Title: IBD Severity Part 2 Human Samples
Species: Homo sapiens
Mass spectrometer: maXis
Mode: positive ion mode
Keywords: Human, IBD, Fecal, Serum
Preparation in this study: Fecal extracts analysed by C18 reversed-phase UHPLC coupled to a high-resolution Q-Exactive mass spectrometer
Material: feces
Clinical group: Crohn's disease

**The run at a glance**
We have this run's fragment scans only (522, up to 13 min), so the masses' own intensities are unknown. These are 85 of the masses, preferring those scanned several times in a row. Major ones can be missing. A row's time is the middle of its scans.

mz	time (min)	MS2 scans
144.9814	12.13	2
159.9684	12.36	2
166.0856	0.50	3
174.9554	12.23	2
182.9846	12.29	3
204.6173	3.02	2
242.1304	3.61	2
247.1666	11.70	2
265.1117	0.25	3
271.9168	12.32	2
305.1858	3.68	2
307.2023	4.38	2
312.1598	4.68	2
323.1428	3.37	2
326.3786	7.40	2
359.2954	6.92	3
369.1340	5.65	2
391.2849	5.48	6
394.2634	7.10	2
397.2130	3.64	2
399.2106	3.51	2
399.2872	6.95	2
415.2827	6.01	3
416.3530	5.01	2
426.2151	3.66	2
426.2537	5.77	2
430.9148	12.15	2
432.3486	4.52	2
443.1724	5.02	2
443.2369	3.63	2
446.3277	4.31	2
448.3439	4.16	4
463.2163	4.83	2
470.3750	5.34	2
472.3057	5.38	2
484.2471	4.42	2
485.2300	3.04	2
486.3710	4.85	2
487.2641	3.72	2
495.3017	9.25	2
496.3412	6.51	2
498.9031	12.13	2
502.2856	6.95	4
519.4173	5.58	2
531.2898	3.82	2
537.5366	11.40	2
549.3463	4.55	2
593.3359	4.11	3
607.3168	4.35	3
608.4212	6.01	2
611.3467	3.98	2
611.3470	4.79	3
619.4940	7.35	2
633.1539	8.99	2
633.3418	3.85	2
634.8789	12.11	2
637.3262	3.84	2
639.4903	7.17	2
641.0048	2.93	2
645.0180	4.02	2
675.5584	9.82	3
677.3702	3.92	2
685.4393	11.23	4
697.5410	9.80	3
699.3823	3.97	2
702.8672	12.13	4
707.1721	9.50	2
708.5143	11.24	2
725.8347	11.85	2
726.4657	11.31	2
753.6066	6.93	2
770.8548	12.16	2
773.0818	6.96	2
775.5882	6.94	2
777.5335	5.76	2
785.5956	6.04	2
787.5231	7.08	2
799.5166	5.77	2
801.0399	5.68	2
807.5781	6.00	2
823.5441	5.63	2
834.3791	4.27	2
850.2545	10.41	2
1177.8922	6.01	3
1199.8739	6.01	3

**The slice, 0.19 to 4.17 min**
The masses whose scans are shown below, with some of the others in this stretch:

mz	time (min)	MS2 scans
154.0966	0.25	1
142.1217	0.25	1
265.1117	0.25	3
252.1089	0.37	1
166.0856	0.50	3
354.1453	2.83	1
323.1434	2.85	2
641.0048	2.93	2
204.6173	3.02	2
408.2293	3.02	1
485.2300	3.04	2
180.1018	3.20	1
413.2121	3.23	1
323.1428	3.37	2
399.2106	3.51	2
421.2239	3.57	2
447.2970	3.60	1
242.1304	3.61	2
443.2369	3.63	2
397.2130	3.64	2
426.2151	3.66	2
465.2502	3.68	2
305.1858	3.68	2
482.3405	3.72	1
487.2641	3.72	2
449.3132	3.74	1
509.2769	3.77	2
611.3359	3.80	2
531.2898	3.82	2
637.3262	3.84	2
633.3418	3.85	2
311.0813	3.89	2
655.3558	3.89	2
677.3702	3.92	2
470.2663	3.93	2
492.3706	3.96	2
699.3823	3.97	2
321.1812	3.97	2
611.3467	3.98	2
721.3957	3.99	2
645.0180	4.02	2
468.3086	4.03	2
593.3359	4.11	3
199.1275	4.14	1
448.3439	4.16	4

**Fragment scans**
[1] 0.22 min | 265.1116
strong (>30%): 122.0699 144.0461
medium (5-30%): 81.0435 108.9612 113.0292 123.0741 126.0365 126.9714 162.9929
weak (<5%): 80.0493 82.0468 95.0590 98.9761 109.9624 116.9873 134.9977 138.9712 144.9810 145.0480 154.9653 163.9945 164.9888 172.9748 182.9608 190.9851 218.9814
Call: Low-mass fragments fit 122.0699 C6H8N3+, 81.0435 C4H5N2+. No formula scored well. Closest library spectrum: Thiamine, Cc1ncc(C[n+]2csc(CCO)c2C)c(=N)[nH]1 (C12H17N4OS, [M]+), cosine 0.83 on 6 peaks; too weak to name it.

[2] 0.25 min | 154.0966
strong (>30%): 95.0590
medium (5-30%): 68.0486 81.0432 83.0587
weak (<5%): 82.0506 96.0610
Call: Tentatively N-Acetylhistamine, CC(=O)NCCc1c[nH]cn1 or a related isomer (C7H11N3O, [M+H]+).
Chance of each structure for C7H11N3O [M+H]+:
N-Acetylhistamine, CC(=O)NCCc1c[nH]cn1: 45%
something else: 55%

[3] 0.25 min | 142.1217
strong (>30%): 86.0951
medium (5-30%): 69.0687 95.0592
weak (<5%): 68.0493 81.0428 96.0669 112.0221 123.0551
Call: Low-mass fragments fit 86.0951 C5H12N+, 69.0687 C5H9+. Often a marker: 86.0951 (leucine or isoleucine immonium); isomers are possible. No formula scored well. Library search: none.

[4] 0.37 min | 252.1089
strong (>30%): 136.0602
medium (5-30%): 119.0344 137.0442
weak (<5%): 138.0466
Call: [M+H]+ of C10H13N5O3; best candidate, uncertain: Deoxyadenosine, Nc1ncnc2c1ncn2C1CC(O)C(CO)O1.
Chance of each structure for C10H13N5O3 [M+H]+:
Deoxyadenosine, Nc1ncnc2c1ncn2C1CC(O)C(CO)O1: 60%
5'-deoxyadenosine, CC1OC(n2cnc3c(N)ncnc32)C(O)C1O: 4%
cordycepin, Nc1ncnc2c1ncn2C1OC(CO)CC1O: 4%
something else: 32%

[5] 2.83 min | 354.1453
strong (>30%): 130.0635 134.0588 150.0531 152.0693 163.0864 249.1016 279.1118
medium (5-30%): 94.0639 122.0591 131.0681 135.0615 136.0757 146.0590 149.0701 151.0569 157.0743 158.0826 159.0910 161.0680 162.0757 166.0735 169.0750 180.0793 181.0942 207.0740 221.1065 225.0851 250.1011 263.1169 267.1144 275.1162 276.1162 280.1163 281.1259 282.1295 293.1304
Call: Likely formula C19H19N3O4 ([M+H]+, ion C19H20N3O4+).
Chance of each structure for C19H19N3O4 [M+H]+:
Cc1ncc(CO)c(C2NC(C(=O)O)Cc3c2[nH]c2ccccc32)c1O: 46%
Cc1ncc(CO)c(C=NC(Cc2c[nH]c3ccccc23)C(=O)O)c1O: 9%
O=C(O)C1=CC(=CC=NC(Cc2c[nH]c3ccccc23)C(=O)O)CCN1: 3%
something else: 42%

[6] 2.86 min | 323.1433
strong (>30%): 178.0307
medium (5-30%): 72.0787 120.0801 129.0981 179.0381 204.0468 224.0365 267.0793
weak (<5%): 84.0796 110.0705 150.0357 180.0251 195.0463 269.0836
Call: Fragments: 204.0468 C11H10NOS+, 178.0307 C9H8NOS+. Likely formula C16H22N2O3S ([M+H]+, ion C16H23N2O3S+).

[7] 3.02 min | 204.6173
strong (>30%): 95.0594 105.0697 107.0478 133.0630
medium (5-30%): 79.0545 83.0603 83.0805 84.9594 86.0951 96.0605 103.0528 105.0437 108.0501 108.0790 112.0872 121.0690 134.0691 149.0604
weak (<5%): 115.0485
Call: No formula scored well. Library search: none.

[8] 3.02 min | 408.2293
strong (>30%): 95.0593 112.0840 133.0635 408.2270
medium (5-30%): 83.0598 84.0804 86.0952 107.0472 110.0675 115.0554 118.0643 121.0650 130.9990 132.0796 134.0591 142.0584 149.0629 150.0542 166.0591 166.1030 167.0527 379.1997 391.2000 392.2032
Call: Neutral losses: NH3 to 391.2000. Low-mass fragments fit 132.0796 C9H10N+, 95.0593 C5H7N2+, 86.0952 C5H12N+, 84.0804 C5H10N+, 83.0598 C4H7N2+. Ranked ion formulas (unconfirmed): C19H35N3NaO3S+ 0.16. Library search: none.

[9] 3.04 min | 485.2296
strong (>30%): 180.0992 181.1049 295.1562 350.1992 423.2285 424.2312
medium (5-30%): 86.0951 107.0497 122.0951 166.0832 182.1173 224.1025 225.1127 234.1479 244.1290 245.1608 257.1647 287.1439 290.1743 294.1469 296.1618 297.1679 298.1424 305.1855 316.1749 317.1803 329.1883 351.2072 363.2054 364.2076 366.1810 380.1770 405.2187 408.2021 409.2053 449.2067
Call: Low-mass fragments fit 122.0951 C8H12N+, 86.0951 C5H12N+. No formula scored well. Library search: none.

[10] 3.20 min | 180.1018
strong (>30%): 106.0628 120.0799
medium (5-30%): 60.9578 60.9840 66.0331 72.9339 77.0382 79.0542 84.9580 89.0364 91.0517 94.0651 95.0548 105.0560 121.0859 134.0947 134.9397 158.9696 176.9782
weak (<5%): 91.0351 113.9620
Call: Neutral losses: C2H4O2 to 120.0799, C3H9NO2 to 89.0364. Likely formula C10H13NO2 ([M+H]+, ion C10H14NO2+). Some main peaks are unassigned, so the spectrum may be mixed.

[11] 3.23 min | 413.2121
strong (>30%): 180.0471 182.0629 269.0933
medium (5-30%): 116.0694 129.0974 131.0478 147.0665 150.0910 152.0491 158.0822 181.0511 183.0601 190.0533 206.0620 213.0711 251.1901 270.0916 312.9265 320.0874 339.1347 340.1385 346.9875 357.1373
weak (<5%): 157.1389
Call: Low-mass fragments fit 152.0491 C11H6N+, 116.0694 C5H10NO2+. No formula scored well. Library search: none.

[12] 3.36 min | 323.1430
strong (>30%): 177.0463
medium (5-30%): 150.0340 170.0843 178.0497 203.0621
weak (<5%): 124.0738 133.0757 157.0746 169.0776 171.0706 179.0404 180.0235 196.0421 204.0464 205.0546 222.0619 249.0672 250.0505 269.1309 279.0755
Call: Ranked ion formulas (unconfirmed): C16H23N2O3S+ 0.35. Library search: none.

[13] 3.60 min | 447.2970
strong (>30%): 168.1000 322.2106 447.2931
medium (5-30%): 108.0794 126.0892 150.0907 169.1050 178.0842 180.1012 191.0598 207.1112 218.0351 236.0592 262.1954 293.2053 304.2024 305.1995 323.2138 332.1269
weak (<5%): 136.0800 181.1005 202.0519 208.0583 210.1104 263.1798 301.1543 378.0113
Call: Best ion formula, uncertain: C24H39N4O4+.

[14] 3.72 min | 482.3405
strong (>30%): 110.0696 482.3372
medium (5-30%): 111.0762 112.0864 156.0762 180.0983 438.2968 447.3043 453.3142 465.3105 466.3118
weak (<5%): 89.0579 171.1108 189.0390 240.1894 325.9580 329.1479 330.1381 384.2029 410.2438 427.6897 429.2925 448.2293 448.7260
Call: Neutral losses: NH3 to 465.3105. Low-mass fragments fit 110.0696 C5H8N3+. Often a marker: 110.0696 (histidine immonium); isomers are possible. No formula scored well. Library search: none.

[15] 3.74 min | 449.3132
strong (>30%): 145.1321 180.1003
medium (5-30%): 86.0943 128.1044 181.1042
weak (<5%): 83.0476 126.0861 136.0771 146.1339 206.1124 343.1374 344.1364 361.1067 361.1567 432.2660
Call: Ranked ion formulas (unconfirmed): C24H41N4O4+ 0.22. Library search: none.

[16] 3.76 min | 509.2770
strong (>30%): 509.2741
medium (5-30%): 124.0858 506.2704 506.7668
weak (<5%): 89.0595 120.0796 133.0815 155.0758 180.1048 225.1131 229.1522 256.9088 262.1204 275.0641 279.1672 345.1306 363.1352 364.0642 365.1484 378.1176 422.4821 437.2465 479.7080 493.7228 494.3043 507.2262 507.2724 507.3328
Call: Low-mass fragments fit 124.0858 C6H10N3+, 120.0796 C8H10N+, 89.0595 C4H9O2+. Often a marker: 120.0796 (phenylalanine immonium); isomers are possible. No formula scored well. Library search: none.

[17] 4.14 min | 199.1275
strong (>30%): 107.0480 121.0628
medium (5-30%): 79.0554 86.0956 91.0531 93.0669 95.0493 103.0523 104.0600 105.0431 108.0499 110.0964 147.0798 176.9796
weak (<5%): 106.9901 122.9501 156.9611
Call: Low-mass fragments fit 110.0964 C7H12N+, 86.0956 C5H12N+. No formula scored well. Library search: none.

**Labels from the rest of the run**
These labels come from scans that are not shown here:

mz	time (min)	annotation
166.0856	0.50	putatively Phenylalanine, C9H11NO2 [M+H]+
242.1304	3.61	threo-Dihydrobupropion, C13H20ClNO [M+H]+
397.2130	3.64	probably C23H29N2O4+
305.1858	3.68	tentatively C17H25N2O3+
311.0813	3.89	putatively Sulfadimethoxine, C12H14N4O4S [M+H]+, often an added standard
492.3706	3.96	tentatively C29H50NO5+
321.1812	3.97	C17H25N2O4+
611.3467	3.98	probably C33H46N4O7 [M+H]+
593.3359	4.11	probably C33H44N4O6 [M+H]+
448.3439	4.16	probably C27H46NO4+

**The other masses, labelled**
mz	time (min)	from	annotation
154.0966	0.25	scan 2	tentatively N-Acetylhistamine or an isomer, C7H11N3O [M+H]+
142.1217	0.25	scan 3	not assigned
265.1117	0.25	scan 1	not assigned
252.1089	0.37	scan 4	tentatively Deoxyadenosine, C10H13N5O3 [M+H]+
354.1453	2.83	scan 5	probably C19H19N3O4 [M+H]+
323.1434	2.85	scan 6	probably C16H22N2O3S [M+H]+
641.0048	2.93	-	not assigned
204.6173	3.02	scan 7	not assigned
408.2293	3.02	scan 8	not assigned
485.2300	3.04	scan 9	not assigned
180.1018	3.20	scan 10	probably C10H13NO2 [M+H]+ (the spectrum may be mixed)
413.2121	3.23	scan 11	not assigned
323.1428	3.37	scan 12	not assigned
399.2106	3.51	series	likely an ethoxylated polymer, one of a series 44.026 Da apart in neutral mass
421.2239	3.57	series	likely an ethoxylated polymer, one of a series 44.026 Da apart in neutral mass
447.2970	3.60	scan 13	tentatively C24H39N4O4+
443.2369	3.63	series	likely an ethoxylated polymer, one of a series 44.026 Da apart in neutral mass
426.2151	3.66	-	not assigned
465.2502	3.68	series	likely an ethoxylated polymer, one of a series 44.026 Da apart in neutral mass
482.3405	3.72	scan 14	not assigned
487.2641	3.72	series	likely an ethoxylated polymer, one of a series 44.026 Da apart in neutral mass
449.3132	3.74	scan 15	not assigned
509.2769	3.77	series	likely an ethoxylated polymer, one of a series 44.026 Da apart in neutral mass
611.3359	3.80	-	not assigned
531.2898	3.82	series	likely an ethoxylated polymer, one of a series 44.026 Da apart in neutral mass
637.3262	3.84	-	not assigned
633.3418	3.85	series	likely an ethoxylated polymer, one of a series 44.026 Da apart in neutral mass
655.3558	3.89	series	likely an ethoxylated polymer, one of a series 44.026 Da apart in neutral mass
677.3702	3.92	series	likely an ethoxylated polymer, one of a series 44.026 Da apart in neutral mass
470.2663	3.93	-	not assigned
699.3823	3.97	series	likely an ethoxylated polymer, one of a series 44.026 Da apart in neutral mass
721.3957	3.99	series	likely an ethoxylated polymer, one of a series 44.026 Da apart in neutral mass
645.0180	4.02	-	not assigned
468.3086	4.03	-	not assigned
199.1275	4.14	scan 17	not assigned